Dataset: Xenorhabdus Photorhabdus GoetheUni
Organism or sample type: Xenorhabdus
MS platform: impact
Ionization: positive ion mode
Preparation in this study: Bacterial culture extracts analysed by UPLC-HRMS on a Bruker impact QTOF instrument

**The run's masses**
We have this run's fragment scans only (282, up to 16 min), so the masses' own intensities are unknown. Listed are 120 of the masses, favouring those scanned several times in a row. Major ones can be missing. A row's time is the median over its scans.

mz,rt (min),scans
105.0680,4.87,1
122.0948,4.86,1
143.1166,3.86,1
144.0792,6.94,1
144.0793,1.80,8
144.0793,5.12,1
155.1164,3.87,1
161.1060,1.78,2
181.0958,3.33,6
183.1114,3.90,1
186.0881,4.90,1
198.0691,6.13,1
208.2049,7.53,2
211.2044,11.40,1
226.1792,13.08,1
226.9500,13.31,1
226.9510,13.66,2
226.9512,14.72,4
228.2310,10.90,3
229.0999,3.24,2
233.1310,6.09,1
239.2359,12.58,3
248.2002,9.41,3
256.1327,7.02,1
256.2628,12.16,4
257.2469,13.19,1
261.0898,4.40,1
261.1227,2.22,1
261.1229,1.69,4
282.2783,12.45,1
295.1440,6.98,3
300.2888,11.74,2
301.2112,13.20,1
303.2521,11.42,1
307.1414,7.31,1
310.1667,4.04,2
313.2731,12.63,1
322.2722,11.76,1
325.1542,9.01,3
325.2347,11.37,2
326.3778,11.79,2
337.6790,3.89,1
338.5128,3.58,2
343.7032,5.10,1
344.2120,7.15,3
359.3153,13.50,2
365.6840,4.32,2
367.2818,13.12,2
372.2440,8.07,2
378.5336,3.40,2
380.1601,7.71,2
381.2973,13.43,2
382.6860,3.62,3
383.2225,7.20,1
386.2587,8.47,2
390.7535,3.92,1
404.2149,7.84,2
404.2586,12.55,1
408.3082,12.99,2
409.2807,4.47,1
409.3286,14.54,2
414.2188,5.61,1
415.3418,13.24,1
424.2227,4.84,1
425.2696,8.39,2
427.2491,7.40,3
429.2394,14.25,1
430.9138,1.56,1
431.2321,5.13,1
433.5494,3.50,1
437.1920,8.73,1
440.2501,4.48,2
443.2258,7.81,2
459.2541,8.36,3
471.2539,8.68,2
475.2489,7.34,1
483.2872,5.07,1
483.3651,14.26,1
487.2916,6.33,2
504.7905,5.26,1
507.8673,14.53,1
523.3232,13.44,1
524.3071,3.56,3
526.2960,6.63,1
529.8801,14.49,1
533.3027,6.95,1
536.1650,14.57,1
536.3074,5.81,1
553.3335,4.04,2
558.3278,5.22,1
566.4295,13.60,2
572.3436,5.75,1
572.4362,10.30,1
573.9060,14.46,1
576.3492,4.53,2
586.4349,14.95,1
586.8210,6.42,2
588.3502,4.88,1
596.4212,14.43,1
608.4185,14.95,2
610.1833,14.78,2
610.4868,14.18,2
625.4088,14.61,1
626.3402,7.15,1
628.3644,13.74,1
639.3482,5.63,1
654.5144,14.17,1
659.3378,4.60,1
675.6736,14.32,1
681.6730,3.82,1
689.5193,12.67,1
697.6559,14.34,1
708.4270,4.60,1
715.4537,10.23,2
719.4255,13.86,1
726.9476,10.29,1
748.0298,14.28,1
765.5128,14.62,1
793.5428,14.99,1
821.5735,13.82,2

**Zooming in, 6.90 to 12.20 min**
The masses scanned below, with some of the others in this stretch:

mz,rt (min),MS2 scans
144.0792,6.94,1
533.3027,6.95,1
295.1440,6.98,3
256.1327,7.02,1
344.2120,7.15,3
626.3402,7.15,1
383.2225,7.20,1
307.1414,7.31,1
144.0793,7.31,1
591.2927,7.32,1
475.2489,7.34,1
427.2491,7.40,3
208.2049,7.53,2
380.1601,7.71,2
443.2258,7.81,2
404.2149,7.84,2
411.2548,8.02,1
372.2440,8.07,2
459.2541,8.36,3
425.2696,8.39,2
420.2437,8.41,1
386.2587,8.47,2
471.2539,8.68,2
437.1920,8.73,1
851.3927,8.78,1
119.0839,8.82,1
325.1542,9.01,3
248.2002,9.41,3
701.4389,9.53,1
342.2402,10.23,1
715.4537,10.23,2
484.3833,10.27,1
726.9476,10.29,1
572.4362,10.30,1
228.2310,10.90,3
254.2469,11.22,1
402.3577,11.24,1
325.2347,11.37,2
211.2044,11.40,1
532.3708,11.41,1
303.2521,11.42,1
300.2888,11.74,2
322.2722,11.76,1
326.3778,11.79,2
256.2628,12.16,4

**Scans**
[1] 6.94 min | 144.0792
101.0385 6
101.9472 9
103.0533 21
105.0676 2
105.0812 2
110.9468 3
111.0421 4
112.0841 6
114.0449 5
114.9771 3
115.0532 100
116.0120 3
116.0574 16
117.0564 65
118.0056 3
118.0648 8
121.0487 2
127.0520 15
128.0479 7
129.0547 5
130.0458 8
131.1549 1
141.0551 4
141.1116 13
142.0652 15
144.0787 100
Ion formula C10H10N+; adduct and structure open.
Peak assignments:
  101.0385 C8H5+ (loss of C2H5N)
  103.0533 C8H7+ (loss of C2H3N)
  115.0532 C9H7+ (loss of CH3N)
  118.0648 C8H8N+ (loss of C2H2)
  127.0520 C10H7+ (loss of NH3)
  128.0479 C9H6N+ (loss of CH4)
  144.0787 C10H10N+ precursor

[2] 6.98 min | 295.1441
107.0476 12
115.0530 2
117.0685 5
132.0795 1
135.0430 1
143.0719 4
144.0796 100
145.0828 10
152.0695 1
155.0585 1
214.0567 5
C18H19N2O2+; most likely C18H18N2O2 as [M+H]+. No structure assigned.
Peak assignments:
  107.0476 C7H7O+
  117.0685 C9H9+
  144.0796 C10H10N+
Possible structures for C18H18N2O2 [M+H]+ (probability):
  O=C(Cc1ccccc1O)NCCc1c[nH]c2ccccc12 (in silico) (0.18)
  none of these (0.82)

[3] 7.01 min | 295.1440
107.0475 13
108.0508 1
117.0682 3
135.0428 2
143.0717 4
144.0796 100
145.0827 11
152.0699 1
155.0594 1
C18H19N2O2+; most likely C18H18N2O2 as [M+H]+. No structure assigned.
Peak assignments:
  107.0475 C7H7O+
  144.0796 C10H10N+
Possible structures for C18H18N2O2 [M+H]+ (probability):
  O=C(Cc1ccccc1O)NCCc1c[nH]c2ccccc12 (in silico) (0.18)
  none of these (0.82)

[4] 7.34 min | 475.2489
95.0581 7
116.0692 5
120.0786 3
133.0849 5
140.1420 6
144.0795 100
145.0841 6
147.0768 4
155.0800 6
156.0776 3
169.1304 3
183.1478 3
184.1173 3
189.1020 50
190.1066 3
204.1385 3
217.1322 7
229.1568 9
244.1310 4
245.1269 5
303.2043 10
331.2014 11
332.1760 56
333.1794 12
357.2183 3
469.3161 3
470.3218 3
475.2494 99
Low-mass fragments fit 140.1420 C9H18N+, 116.0692 C5H10NO2+.

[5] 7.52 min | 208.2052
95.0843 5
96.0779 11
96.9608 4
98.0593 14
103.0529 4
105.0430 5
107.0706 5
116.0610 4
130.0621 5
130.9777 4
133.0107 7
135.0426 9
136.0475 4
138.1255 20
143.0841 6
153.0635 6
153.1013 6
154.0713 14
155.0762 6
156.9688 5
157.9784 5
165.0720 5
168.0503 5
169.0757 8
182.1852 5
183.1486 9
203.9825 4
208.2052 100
Ion formula probably C14H26N+.

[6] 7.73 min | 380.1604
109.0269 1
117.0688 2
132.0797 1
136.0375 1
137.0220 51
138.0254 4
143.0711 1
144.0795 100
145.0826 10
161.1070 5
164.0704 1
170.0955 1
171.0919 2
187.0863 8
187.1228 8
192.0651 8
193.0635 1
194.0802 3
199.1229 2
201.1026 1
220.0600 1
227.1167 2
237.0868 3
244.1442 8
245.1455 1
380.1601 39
C21H22N3O4+; most likely C21H21N3O4 as [M+H]+. No structure assigned.
Peak assignments:
  137.0220 C7H5O3+
  144.0795 C10H10N+
  161.1070 C10H13N2+
  187.0863 C11H11N2O+
  187.1228 C12H15N2+
  192.0651 C10H10NO3+
  244.1442 C14H18N3O+
  380.1601 C21H22N3O4+ precursor
Possible structures for C21H21N3O4 [M+H]+ (probability):
  CC1OC(c2cccc(O)c2O)=NC1C(=O)NCCc1c[nH]c2ccccc12 (in silico) (0.13)
  none of these (0.87)

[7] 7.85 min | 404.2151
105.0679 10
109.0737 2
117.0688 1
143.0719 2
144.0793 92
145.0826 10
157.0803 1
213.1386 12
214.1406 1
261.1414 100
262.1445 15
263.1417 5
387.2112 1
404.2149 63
Formula candidates: C21H30N3O5+ 0.24.

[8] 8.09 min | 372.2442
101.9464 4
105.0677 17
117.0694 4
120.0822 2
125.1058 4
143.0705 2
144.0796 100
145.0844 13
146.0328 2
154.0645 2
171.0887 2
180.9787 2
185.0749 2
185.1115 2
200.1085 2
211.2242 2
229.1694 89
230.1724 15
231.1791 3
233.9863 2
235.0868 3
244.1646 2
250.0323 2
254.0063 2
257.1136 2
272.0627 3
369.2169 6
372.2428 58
Ion formula probably C25H30N3+.
Peak assignments:
  105.0677 C8H9+
  144.0796 C10H10N+
  229.1694 C15H21N2+
  372.2428 C25H30N3+ precursor

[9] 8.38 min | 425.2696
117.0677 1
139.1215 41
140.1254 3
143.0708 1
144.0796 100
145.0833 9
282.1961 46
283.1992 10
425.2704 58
Ion formula C28H33N4+; adduct and structure open.
Peak assignments:
  139.1215 C8H15N2+
  144.0796 C10H10N+
  282.1961 C18H24N3+
  425.2704 C28H33N4+ precursor
Possible structures for C28H33N4 [M]+ (probability):
  CCCc1n(CCc2c[nH]c3ccccc23)c(C)c(C)[n+]1CCc1c[nH]c2ccccc12 (0.20)
  none of these (0.80)

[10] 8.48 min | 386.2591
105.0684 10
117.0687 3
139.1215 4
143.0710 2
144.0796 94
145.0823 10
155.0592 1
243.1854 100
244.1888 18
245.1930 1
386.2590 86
C26H32N3+; most likely C26H31N3 as [M+H]+. No structure assigned.
Peak assignments:
  105.0684 C8H9+
  144.0796 C10H10N+
  243.1854 C16H23N2+
  386.2590 C26H32N3+ precursor

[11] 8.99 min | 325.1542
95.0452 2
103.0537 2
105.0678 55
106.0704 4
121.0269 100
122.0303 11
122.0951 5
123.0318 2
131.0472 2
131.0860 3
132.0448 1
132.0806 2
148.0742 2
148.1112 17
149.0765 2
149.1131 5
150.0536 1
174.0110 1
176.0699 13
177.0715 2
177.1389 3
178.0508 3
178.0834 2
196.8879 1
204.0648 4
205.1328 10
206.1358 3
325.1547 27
C19H21N2O3+; most likely C19H20N2O3 as [M+H]+. No structure assigned.
Peak assignments:
  105.0678 C8H9+
  121.0269 C7H5O2+
  122.0951 C8H12N+
  148.1112 C10H14N+
  176.0699 C10H10NO2+
  204.0648 C11H10NO3+
  205.1328 C12H17N2O+
  325.1547 C19H21N2O3+ precursor
Possible structures for C19H20N2O3 [M+H]+ (probability):
  CC1OC(c2ccccc2O)=NC1C(=O)NCCc1ccccc1 (0.50)
  none of these (0.50)

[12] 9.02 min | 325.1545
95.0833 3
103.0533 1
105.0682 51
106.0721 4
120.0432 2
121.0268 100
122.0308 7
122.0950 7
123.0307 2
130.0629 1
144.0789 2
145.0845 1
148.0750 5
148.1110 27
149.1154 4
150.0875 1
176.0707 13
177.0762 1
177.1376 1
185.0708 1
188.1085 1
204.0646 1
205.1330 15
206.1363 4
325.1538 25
C19H21N2O3+; most likely C19H20N2O3 as [M+H]+. No structure assigned. Likely class: Carboxylic acids and derivatives.
Peak assignments:
  105.0682 C8H9+
  121.0268 C7H5O2+
  122.0950 C8H12N+
  148.0750 C9H10NO+
  148.1110 C10H14N+
  176.0707 C10H10NO2+
  205.1330 C12H17N2O+
  325.1538 C19H21N2O3+ precursor
Possible structures for C19H20N2O3 [M+H]+ (probability):
  CC1OC(c2ccccc2O)=NC1C(=O)NCCc1ccccc1 (0.50)
  none of these (0.50)

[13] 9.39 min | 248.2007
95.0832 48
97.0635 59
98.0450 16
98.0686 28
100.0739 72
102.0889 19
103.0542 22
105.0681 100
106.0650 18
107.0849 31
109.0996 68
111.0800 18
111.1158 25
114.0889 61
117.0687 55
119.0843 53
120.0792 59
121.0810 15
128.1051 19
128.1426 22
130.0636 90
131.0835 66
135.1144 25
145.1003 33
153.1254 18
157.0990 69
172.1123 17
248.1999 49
Tentatively 10-phenyldecanamide, NC(=O)CCCCCCCCCc1ccccc1 (C16H25NO, [M+H]+).
Peak assignments:
  95.0832 C7H11+
  97.0635 C6H9O+
  100.0739 C5H10NO+
  102.0889 C5H12NO+
  103.0542 C8H7+
  105.0681 C8H9+
  106.0650 C7H8N+
  107.0849 C8H11+
  109.0996 C8H13+
  111.0800 C7H11O+
  111.1158 C8H15+
  114.0889 C6H12NO+
  117.0687 C9H9+
  119.0843 C9H11+
  120.0792 C8H10N+
  128.1051 C7H14NO+
  128.1426 C8H18N+
  130.0636 C9H8N+
  131.0835 C10H11+
  135.1144 C10H15+
  145.1003 C11H13+
  153.1254 C10H17O+ (loss of C6H9N)
  248.1999 C16H26NO+ precursor
Possible structures for C16H25NO [M+H]+ (probability):
  10-phenyldecanamide, NC(=O)CCCCCCCCCc1ccccc1 (0.63)
  none of these (0.37)

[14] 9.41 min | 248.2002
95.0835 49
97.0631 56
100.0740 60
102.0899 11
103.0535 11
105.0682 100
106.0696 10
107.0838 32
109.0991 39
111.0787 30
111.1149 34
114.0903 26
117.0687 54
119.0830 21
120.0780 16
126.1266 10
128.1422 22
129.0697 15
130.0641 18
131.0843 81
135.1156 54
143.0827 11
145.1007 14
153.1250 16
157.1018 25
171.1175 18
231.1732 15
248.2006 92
Tentatively 10-phenyldecanamide, NC(=O)CCCCCCCCCc1ccccc1 (C16H25NO, [M+H]+).
Peak assignments:
  95.0835 C7H11+
  97.0631 C6H9O+
  100.0740 C5H10NO+
  102.0899 C5H12NO+
  103.0535 C8H7+
  105.0682 C8H9+
  107.0838 C8H11+
  109.0991 C8H13+
  111.0787 C7H11O+
  111.1149 C8H15+
  114.0903 C6H12NO+
  117.0687 C9H9+
  119.0830 C9H11+
  120.0780 C8H10N+
  126.1266 C8H16N+
  128.1422 C8H18N+
  129.0697 C10H9+
  130.0641 C9H8N+
  131.0843 C10H11+
  135.1156 C10H15+
  145.1007 C11H13+
  153.1250 C10H17O+ (loss of C6H9N)
  231.1732 C16H23O+ (loss of NH3)
  248.2006 C16H26NO+ precursor
Possible structures for C16H25NO [M+H]+ (probability):
  10-phenyldecanamide, NC(=O)CCCCCCCCCc1ccccc1 (0.66)
  none of these (0.34)

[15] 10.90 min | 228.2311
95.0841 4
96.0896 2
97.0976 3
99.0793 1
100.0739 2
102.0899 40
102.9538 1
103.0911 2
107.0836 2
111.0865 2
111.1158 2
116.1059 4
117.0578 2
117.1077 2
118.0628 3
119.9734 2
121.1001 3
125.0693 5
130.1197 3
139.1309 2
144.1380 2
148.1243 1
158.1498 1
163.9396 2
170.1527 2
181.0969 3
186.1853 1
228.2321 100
C14H30NO+; most likely C14H29NO as [M+H]+. No structure assigned.
Peak assignments:
  95.0841 C7H11+
  100.0739 C5H10NO+
  102.0899 C5H12NO+
  107.0836 C8H11+
  111.1158 C8H15+
  116.1059 C6H14NO+
  121.1001 C9H13+
  130.1197 C7H16NO+ (loss of C7H14)
  144.1380 C8H18NO+ (loss of C6H12)
  228.2321 C14H30NO+ precursor
Possible structures for C14H29NO [M+H]+ (probability):
  NN-Dimethyllauramide, CCCCCCCCCCCC(=O)N(C)C (0.38)
  Tetradecanamide, CCCCCCCCCCCCCC(N)=O (0.07)
  none of these (0.55)

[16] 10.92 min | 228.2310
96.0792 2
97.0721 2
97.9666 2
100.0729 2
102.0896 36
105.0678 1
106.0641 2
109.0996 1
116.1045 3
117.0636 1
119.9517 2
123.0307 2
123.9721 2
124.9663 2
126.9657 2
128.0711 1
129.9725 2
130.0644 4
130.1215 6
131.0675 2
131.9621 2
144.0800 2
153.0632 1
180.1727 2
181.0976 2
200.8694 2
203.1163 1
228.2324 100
C14H30NO+; most likely C14H29NO as [M+H]+. No structure assigned.
Peak assignments:
  96.0792 C6H10N+
  100.0729 C5H10NO+
  102.0896 C5H12NO+
  109.0996 C8H13+
  116.1045 C6H14NO+
  130.1215 C7H16NO+ (loss of C7H14)
  180.1727 C12H22N+
  228.2324 C14H30NO+ precursor
Possible structures for C14H29NO [M+H]+ (probability):
  NN-Dimethyllauramide, CCCCCCCCCCCC(=O)N(C)C (0.38)
  Tetradecanamide, CCCCCCCCCCCCCC(N)=O (0.07)
  none of these (0.55)

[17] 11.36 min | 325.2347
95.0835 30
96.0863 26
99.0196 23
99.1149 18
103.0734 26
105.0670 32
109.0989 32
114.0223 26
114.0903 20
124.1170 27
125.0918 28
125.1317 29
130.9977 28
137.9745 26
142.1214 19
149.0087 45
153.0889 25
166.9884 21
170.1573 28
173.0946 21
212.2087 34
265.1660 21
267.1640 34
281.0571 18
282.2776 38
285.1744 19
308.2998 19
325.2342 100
Ion formula probably C17H34NaO4+. Another ion of the same compound would help confirm this. Some main peaks are unassigned, so the spectrum may be mixed.

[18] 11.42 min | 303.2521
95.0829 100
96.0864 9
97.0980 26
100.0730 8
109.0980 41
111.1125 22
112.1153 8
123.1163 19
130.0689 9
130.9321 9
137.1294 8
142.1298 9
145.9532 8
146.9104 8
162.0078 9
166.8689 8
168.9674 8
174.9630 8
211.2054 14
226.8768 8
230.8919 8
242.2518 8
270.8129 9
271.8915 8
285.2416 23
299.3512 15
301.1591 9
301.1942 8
A weak lead: MG 14:0, C17H34O4, [M+H]+.
Peak assignments:
  95.0829 C7H11+
  123.1163 C9H15+
  137.1294 C10H17+
  211.2054 C14H27O+ (loss of C3H8O3)
  285.2416 C17H33O3+ (loss of H2O)

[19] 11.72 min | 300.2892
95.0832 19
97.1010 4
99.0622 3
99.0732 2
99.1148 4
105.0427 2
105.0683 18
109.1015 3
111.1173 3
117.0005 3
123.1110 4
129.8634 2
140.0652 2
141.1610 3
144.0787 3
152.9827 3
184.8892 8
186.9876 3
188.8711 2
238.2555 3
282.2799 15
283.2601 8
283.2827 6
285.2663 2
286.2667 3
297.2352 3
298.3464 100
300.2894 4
Ion formula probably C18H38NO2+. Some main peaks are unassigned, so the spectrum may be mixed.

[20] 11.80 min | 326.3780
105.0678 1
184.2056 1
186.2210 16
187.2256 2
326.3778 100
Didecyl-dimethylammonium, CCCCCCCCCC[N+](C)(C)CCCCCCCCCC or a close isomer (C22H48N, [M]+). Likely class: Organonitrogen compounds.
Peak assignments:
  184.2056 C12H26N+
  186.2210 C12H28N+
  326.3778 C22H48N+ precursor

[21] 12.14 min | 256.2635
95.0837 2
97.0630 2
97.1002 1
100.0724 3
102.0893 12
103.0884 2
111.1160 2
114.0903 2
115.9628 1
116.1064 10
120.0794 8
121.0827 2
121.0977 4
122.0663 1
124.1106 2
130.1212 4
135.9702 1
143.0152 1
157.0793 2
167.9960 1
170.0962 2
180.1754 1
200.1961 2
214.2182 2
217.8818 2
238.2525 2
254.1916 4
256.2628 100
C16H34NO+; most likely C16H33NO as [M+H]+. No structure assigned.

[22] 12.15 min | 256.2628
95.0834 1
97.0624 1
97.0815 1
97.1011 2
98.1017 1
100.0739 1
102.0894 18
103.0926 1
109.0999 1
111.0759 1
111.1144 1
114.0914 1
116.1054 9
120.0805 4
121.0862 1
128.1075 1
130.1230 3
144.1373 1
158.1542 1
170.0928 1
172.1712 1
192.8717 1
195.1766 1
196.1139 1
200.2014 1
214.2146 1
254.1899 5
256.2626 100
C16H34NO+; most likely C16H33NO as [M+H]+. No structure assigned. Likely class: Fatty Acyls.
Peak assignments:
  97.1011 C7H13+
  100.0739 C5H10NO+
  102.0894 C5H12NO+
  111.1144 C8H15+
  114.0914 C6H12NO+
  116.1054 C6H14NO+
  130.1230 C7H16NO+
  144.1373 C8H18NO+
  158.1542 C9H20NO+ (loss of C7H14)
  214.2146 C13H28NO+ (loss of C3H6)
  256.2626 C16H34NO+ precursor
Possible structures for C16H33NO [M+H]+ (probability):
  Palmitamide, CCCCCCCCCCCCCCCC(N)=O (0.10)
  N,N-dimethyltetradecanamide, CCCCCCCCCCCCCC(=O)N(C)C (0.05)
  N-methylpentadecanamide, CCCCCCCCCCCCCCC(=O)NC (0.04)
  none of these (0.81)

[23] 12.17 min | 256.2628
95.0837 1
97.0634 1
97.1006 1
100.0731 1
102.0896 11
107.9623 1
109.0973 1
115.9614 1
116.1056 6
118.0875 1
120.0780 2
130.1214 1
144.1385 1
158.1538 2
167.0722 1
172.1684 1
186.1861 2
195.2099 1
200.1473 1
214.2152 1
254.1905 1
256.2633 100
C16H34NO+; most likely C16H33NO as [M+H]+. No structure assigned. Likely class: Fatty Acyls.
Peak assignments:
  95.0837 C7H11+
  97.0634 C6H9O+
  97.1006 C7H13+
  100.0731 C5H10NO+
  102.0896 C5H12NO+
  116.1056 C6H14NO+
  130.1214 C7H16NO+
  144.1385 C8H18NO+
  158.1538 C9H20NO+ (loss of C7H14)
  172.1684 C10H22NO+ (loss of C6H12)
  195.2099 C14H27+ (loss of C2H7NO)
  214.2152 C13H28NO+ (loss of C3H6)
  256.2633 C16H34NO+ precursor
Possible structures for C16H33NO [M+H]+ (probability):
  Palmitamide, CCCCCCCCCCCCCCCC(N)=O (0.10)
  N,N-dimethyltetradecanamide, CCCCCCCCCCCCCC(=O)N(C)C (0.05)
  N-methylpentadecanamide, CCCCCCCCCCCCCCC(=O)NC (0.04)
  none of these (0.81)

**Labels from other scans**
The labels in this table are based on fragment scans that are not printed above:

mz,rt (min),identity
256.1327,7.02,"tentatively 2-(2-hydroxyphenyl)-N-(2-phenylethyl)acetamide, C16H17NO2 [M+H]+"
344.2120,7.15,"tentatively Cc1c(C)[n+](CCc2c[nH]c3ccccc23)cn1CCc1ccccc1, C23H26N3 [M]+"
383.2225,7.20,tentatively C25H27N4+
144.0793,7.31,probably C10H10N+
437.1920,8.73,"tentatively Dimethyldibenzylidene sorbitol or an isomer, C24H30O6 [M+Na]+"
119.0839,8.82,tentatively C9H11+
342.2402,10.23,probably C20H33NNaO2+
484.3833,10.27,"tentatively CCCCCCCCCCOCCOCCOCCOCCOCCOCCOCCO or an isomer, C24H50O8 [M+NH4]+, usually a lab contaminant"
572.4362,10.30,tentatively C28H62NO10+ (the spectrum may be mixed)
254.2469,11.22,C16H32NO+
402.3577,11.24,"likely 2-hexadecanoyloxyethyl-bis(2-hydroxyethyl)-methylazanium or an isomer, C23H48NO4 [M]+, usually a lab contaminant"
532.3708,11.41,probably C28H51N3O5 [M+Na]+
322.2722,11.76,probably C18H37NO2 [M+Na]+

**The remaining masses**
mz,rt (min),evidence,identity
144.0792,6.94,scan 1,C10H10N+
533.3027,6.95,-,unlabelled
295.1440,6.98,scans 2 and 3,probably C18H18N2O2 [M+H]+
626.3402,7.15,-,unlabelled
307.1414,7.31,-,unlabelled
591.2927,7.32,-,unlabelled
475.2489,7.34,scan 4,unlabelled
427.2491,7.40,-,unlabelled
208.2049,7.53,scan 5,tentatively C14H26N+
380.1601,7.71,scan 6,probably C21H21N3O4 [M+H]+
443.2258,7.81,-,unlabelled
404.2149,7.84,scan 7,unlabelled
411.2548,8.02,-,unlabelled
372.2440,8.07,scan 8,tentatively C25H30N3+
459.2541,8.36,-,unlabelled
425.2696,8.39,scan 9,C28H33N4+
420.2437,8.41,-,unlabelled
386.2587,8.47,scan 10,probably C26H31N3 [M+H]+
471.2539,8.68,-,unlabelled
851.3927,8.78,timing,probably [2M+Na]+ of the molecule that gives 437.1920 (tentatively Dimethyldibenzylidene sorbitol or an isomer)
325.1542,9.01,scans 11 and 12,probably C19H20N2O3 [M+H]+
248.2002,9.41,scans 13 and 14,"tentatively 10-phenyldecanamide, C16H25NO [M+H]+"
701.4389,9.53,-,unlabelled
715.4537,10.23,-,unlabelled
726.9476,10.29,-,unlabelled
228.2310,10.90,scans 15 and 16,probably C14H29NO [M+H]+
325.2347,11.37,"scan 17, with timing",probably [M+Na]+ of the molecule that gives 303.2521 (tentatively MG 14:0)
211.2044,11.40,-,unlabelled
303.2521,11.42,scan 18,"tentatively MG 14:0, C17H34O4 [M+H]+"
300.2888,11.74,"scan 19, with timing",probably [M+H]+ of the molecule that gives 322.2722 (C18H37NO2)
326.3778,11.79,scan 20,"Didecyl-dimethylammonium or an isomer, C22H48N [M]+, usually a lab contaminant"
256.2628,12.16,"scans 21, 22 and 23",probably C16H33NO [M+H]+

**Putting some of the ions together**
- At 8.73 min, 2 masses probably come from one molecule, tentatively Dimethyldibenzylidene sorbitol or an isomer (C24H30O6): 437.1920 [M+Na]+ and 851.3927 [2M+Na]+.
- At 11.42 min, 2 masses probably come from one molecule, tentatively MG 14:0 (C17H34O4): 303.2521 [M+H]+ and 325.2347 [M+Na]+.
- At 11.76 min, 2 masses probably come from one molecule, C18H37NO2: 322.2722 [M+Na]+ and 300.2888 [M+H]+.